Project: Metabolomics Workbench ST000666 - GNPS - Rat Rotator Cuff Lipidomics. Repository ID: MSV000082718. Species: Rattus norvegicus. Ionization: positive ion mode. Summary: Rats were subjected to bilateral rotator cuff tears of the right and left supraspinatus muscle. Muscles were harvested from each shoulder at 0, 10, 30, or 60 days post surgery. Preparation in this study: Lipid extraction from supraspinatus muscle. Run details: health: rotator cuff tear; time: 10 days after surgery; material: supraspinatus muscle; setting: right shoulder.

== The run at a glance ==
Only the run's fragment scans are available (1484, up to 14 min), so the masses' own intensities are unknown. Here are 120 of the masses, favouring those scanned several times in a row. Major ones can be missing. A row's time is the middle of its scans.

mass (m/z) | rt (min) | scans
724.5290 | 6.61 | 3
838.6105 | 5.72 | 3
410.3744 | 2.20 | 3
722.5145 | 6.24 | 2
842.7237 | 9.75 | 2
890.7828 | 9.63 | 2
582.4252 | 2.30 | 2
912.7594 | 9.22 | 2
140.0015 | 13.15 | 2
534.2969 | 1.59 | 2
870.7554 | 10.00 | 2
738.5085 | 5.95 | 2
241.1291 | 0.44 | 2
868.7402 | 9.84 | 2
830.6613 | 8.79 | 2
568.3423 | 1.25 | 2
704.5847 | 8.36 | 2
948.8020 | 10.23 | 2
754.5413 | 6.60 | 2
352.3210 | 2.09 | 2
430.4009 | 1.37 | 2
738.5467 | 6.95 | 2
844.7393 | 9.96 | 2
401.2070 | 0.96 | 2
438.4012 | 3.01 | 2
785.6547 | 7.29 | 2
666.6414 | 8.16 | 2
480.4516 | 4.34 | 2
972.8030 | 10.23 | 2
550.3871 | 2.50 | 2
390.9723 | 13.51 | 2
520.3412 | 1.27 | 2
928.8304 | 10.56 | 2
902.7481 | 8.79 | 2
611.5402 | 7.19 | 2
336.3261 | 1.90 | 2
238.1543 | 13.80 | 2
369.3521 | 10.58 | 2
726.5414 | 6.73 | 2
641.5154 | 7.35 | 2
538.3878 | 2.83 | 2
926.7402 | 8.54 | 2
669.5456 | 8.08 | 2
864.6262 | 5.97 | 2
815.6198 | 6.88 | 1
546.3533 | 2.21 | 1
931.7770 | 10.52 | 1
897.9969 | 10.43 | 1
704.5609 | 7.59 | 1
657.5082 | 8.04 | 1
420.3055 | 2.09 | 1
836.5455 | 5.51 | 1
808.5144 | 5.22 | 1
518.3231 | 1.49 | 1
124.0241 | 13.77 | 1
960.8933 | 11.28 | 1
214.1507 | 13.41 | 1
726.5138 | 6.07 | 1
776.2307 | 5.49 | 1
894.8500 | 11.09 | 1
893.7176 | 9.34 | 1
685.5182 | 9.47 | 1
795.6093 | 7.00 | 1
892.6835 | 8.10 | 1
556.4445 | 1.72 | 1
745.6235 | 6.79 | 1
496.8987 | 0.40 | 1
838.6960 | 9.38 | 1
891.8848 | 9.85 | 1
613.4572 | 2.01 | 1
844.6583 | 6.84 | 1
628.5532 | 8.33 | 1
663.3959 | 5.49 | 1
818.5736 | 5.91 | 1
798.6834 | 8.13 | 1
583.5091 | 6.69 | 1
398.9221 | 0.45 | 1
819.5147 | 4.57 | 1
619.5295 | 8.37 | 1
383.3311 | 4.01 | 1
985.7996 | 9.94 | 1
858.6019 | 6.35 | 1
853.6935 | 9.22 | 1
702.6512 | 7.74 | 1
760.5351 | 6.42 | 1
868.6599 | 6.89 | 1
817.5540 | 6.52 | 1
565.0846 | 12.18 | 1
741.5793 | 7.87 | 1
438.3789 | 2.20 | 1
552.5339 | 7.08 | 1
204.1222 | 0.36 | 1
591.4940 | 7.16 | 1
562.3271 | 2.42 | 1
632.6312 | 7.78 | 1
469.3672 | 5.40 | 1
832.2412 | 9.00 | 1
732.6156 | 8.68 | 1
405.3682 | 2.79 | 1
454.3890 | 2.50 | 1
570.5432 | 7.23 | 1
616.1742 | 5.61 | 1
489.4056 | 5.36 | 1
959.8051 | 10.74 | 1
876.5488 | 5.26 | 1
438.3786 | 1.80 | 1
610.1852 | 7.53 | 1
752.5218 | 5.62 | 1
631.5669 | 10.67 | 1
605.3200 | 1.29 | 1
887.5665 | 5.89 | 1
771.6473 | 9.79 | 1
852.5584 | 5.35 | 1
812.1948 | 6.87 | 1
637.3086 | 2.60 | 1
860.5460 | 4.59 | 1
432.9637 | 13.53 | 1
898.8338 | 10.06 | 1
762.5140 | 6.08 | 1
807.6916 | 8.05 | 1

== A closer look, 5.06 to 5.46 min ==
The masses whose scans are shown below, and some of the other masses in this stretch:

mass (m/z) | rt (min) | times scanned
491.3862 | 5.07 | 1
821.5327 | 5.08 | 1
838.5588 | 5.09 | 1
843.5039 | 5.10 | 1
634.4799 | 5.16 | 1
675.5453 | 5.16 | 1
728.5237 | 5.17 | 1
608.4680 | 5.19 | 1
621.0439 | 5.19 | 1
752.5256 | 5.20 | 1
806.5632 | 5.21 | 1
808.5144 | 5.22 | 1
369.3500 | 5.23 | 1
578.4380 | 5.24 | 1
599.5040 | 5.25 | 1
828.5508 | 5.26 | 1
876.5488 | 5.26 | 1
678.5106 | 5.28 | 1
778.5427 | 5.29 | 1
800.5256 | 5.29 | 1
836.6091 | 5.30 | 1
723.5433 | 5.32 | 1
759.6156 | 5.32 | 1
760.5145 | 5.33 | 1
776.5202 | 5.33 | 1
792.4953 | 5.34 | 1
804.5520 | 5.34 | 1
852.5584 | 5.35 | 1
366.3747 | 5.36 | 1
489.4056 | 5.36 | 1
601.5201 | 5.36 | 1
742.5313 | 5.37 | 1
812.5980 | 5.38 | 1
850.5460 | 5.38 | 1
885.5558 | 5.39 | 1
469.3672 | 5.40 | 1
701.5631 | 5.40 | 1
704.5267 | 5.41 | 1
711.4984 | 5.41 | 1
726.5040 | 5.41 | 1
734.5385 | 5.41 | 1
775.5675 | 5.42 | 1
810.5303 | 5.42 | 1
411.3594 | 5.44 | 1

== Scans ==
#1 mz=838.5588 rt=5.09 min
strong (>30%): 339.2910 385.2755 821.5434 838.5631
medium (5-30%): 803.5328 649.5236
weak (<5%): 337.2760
Best ion formula, uncertain: C46H81NO10P+.
Annotated peaks: 339.2910: C21H39O3+; 385.2755: C25H37O3+; 838.5631: C46H81NO10P+ (precursor)

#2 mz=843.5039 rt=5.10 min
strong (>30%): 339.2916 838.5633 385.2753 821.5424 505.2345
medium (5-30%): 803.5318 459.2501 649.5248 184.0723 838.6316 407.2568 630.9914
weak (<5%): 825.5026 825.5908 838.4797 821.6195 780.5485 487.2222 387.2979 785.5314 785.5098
Best ion formula, uncertain: C44H76O13P+.

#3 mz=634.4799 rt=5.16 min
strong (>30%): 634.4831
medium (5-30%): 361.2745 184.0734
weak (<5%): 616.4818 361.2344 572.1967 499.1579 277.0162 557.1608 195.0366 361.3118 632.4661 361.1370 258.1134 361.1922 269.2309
Probably LPC 26:1, C34H68NO7P, as [M+H]+.
Annotated peaks: 184.0734: C5H15NO4P+; 634.4831: C34H69NO7P+ (precursor)

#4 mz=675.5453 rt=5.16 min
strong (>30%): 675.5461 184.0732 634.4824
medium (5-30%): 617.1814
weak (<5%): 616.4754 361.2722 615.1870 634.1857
Probably SM 32:1;O2, C37H75N2O6P, as [M+H]+.

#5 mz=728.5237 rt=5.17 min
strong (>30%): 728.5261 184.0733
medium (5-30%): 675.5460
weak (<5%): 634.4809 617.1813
Lipid: PC 32:3 (C40H74NO8P, [M+H]+).
Annotated peaks: 184.0733: C5H15NO4P+; 634.4809: C34H69NO7P+ (C6H6O lost); 728.5261: C40H75NO8P+ (precursor)

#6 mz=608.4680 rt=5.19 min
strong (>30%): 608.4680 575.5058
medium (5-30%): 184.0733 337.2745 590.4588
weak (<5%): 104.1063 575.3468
Level 3: LPC 24:0 | C32H66NO7P | [M+H]+.
Annotated peaks: 184.0733: C5H15NO4P+; 590.4588: C32H65NO6P+ (H2O lost); 608.4680: C32H67NO7P+ (precursor)

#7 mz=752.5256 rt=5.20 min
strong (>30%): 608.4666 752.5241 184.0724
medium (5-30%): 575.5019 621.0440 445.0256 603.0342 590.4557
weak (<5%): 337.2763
Best ion formula, uncertain: C42H75NO8P+. A better scan would help confirm this.
Annotated peaks: 337.2763: C21H37O3+; 752.5241: C42H75NO8P+ (precursor)

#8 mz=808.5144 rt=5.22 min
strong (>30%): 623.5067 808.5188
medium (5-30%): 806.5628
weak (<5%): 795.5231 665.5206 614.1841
[M+H]+ of PS 38:6, C44H74NO10P (rule-based lipid annotation).
Annotated peaks: 623.5067: C41H67O4+; 808.5188: C44H75NO10P+ (precursor)

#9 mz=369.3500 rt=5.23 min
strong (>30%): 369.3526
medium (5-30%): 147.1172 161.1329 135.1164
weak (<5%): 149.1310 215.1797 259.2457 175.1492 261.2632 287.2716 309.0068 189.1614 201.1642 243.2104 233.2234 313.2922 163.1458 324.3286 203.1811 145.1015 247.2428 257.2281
Tentatively Cholesterol, CC(C)CCCC(C)C1CCC2C3CC=C4CC(O)CCC4(C)C3CCC12C or a related isomer (C27H46O, [M+H-H2O]+). Class: Steroids and steroid derivatives.
Structure candidates for C27H46O [M+H-H2O]+, most likely first: Cholesterol, CC(C)CCCC(C)C1CCC2C3CC=C4CC(O)CCC4(C)C3CCC12C (0.30); none of these (0.70)
Annotated peaks: 135.1164: C10H15+; 145.1015: C11H13+; 147.1172: C11H15+; 161.1329: C12H17+; 175.1492: C13H19+; 201.1642: C15H21+; 203.1811: C15H23+; 215.1797: C16H23+; 243.2104: C18H27+; 247.2428: C18H31+; 257.2281: C19H29+; 369.3526: C27H45+ (precursor)

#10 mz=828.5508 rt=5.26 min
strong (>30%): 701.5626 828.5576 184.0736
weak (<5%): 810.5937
Lipid: PC 40:9 (C48H78NO8P, [M+H]+).
Annotated peaks: 184.0736: C5H15NO4P+; 828.5576: C48H79NO8P+ (precursor)

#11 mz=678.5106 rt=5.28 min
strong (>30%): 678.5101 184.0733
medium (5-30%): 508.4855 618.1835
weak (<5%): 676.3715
Lipid: PC 28:0 (C36H72NO8P, [M+H]+).
Annotated peaks: 184.0733: C5H15NO4P+; 678.5101: C36H73NO8P+ (precursor)

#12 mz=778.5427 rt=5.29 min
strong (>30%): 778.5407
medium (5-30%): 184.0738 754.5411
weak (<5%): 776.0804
C44H77NO8P+; most likely C44H76NO8P as [M+H]+. No structure assigned. A better scan would help confirm this.
Annotated peaks: 184.0738: C5H15NO4P+; 778.5407: C44H77NO8P+ (precursor)

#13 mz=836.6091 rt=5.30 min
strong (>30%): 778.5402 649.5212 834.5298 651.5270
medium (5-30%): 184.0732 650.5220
A weak lead: PC 40:6, C48H84NO8P, [M+H]+. What was isolated is the M+2 isotope of that ion.

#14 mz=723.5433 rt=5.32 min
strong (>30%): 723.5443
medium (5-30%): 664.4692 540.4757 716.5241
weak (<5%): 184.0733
C39H77N2NaO6P+; most likely C39H77N2O6P as [M+Na]+. No structure assigned. Class: Sphingolipids.
Annotated peaks: 540.4757: C34H63NNaO2+; 664.4692: C36H68NNaO6P+ (C3H9N lost); 723.5443: C39H77N2NaO6P+ (precursor)

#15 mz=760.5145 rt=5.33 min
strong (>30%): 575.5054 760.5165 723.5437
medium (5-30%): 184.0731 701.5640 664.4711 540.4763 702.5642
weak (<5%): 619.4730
Lipid: PS 34:2 (C40H74NO10P, [M+H]+). Sum composition; the individual chains are not resolved.
Annotated peaks: 575.5054: C37H67O4+; 619.4730: C34H68O7P+; 664.4711: C38H67NO6P+; 760.5165: C40H75NO10P+ (precursor)

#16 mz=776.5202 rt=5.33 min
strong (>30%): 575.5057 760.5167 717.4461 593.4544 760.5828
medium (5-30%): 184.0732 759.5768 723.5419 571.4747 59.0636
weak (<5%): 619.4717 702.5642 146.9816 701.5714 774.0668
[M+Na]+ of PC 34:4, C42H76NO8P.
Annotated peaks: 571.4747: C37H63O4+; 717.4461: C39H67NaO8P+ (C3H9N lost)

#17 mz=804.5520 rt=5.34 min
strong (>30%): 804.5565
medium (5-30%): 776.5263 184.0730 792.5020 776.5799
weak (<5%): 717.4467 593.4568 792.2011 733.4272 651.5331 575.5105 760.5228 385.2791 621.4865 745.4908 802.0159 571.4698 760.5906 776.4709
Best ion formula, uncertain: C44H80NNaO8P+. Another ion of the same compound would help confirm this.
Annotated peaks: 717.4467: C39H67NaO8P+ (C5H13N lost); 776.5263: C42H76NNaO8P+ (C2H4 lost); 804.5565: C44H80NNaO8P+ (precursor)

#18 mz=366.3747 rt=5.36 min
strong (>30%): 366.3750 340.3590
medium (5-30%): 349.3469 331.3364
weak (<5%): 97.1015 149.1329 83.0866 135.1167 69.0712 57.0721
A weak lead: FA 24:1 amide, C24H47NO, [M+H]+.
Annotated peaks: 97.1015: C7H13+; 331.3364: C24H43+ (H2O + NH3 lost); 340.3590: C22H46NO+ (C2H2 lost); 349.3469: C24H45O+ (NH3 lost); 366.3750: C24H48NO+ (precursor)

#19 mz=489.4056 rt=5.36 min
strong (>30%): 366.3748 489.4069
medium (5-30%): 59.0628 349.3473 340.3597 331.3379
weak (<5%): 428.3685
Precursor ion composition C30H53N2O3+; no structure assigned.
Annotated peaks: 331.3379: C24H43+; 340.3597: C22H46NO+; 349.3473: C24H45O+; 366.3748: C24H48NO+; 489.4069: C30H53N2O3+ (precursor)

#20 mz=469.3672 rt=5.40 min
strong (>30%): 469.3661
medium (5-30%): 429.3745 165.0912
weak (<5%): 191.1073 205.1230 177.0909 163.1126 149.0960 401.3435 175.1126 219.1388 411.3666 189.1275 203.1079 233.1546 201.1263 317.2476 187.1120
C29H50NaO3+; most likely C29H50O3 as [M+Na]+. No structure assigned.
Structure candidates for C29H50O3 [M+Na]+, most likely first: Cc1c(O)c(C)c2c(c1CO)OC(C)(CCCC(C)CCCC(C)CCCC(C)C)CC2 (0.15); 13-hydroxy-alpha-tocopherol, Cc1c(C)c2c(c(C)c1O)CCC(C)(CCCC(C)CCCC(C)CCCC(C)CO)O2 (0.10); Tocopherylquinone, CC1=C(C)C(=O)C(CCC(C)(O)CCCC(C)CCCC(C)CCCC(C)C)=C(C)C1=O (0.09); Cc1c(C)c2c(c(C)c1O)CCC(C)(CCCC(C)CCCC(C)CCCC(C)(C)O)O2 (0.07); none of these (0.59)
Annotated peaks: 149.0960: C10H13O+; 163.1126: C11H15O+; 165.0912: C10H13O2+; 175.1126: C12H15O+; 177.0909: C11H13O2+; 189.1275: C13H17O+; 191.1073: C12H15O2+; 205.1230: C13H17O2+; 219.1388: C14H19O2+; 401.3435: C27H45O2+ (C2H5NaO lost); 429.3745: C29H49O2+ (HNaO lost); 469.3661: C29H50NaO3+ (precursor)

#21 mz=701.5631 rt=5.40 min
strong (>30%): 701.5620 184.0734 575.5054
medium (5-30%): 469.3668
sphingomyelin; SM 34:2;O2; C39H77N2O6P; [M+H]+.
Annotated peaks: 184.0734: C5H15NO4P+; 701.5620: C39H78N2O6P+ (precursor)

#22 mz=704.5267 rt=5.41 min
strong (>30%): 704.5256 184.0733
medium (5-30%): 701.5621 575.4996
Fragments are those of a phosphatidylcholine. Mass fits PC 30:1, C38H74NO8P, as [M+H]+.
Annotated peaks: 184.0733: C5H15NO4P+; 704.5256: C38H75NO8P+ (precursor)

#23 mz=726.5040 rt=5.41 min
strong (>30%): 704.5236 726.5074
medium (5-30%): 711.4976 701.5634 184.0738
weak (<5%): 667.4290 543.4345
Best ion formula, uncertain: C38H74NNaO8P+. Some main peaks are unassigned, so the spectrum may be mixed.

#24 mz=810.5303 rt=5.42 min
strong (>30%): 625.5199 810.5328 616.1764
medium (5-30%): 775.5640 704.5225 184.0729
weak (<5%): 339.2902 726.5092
[M+H]+ of PS 38:5, C44H76NO10P (rule-based lipid annotation).
Annotated peaks: 339.2902: C21H39O3+; 726.5092: C40H73NO8P+ (C4H4O2 lost); 810.5328: C44H77NO10P+ (precursor)

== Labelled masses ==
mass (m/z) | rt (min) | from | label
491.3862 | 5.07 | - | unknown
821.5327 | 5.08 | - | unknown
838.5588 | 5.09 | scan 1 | tentatively C46H81NO10P+
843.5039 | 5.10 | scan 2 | tentatively C44H76O13P+
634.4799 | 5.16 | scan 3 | likely LPC 26:1, C34H68NO7P [M+H]+
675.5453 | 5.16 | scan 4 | likely SM 32:1;O2, C37H75N2O6P [M+H]+
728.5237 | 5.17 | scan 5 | PC 32:3, C40H74NO8P [M+H]+
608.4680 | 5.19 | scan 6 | LPC 24:0, C32H66NO7P [M+H]+
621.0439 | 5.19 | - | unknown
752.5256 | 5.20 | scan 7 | tentatively C42H75NO8P+
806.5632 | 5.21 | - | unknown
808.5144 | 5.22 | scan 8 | PS 38:6, C44H74NO10P [M+H]+
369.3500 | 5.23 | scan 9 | tentatively Cholesterol or an isomer, C27H46O [M+H-H2O]+
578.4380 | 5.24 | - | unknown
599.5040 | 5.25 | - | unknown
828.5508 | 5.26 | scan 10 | PC 40:9, C48H78NO8P [M+H]+
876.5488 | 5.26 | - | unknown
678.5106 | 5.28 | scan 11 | PC 28:0, C36H72NO8P [M+H]+
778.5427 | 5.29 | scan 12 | probably C44H76NO8P [M+H]+
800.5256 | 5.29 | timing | probably [M+Na]+ of the molecule that gives 778.5427 (C44H76NO8P)
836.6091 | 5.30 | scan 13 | perhaps an isotope peak of C48H85NO8P+
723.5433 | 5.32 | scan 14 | probably C39H77N2O6P [M+Na]+
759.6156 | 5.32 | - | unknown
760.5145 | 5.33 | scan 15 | PS 34:2, C40H74NO10P [M+H]+
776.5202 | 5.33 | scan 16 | PC 34:4, C42H76NO8P [M+Na]+
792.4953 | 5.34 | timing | probably [M+K]+ of the molecule that gives 776.5202 (PC 34:4)
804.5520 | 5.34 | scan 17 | tentatively C44H80NNaO8P+
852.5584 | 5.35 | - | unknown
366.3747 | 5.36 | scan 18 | tentatively FA 24:1 amide, C24H47NO [M+H]+, usually a lab contaminant
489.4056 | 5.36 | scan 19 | C30H53N2O3+
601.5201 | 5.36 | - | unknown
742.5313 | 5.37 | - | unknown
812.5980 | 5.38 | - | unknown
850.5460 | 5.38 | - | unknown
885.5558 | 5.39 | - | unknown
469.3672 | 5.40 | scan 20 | probably C29H50O3 [M+Na]+
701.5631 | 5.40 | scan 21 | SM 34:2;O2, C39H77N2O6P [M+H]+
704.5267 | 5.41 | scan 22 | PC 30:1, C38H74NO8P [M+H]+
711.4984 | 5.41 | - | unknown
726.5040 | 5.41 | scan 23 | tentatively C38H74NNaO8P+ (the spectrum may be mixed)
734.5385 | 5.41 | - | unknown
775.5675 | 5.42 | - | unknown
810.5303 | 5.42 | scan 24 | PS 38:5, C44H76NO10P [M+H]+
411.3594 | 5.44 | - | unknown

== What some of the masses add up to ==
- At 5.29 min, 2 masses probably come from one molecule, C44H76NO8P: 778.5427 [M+H]+ and 800.5256 [M+Na]+.
- At 5.33 min, 2 masses probably come from one molecule, PC 34:4 (C42H76NO8P): 776.5202 [M+Na]+ and 792.4953 [M+K]+.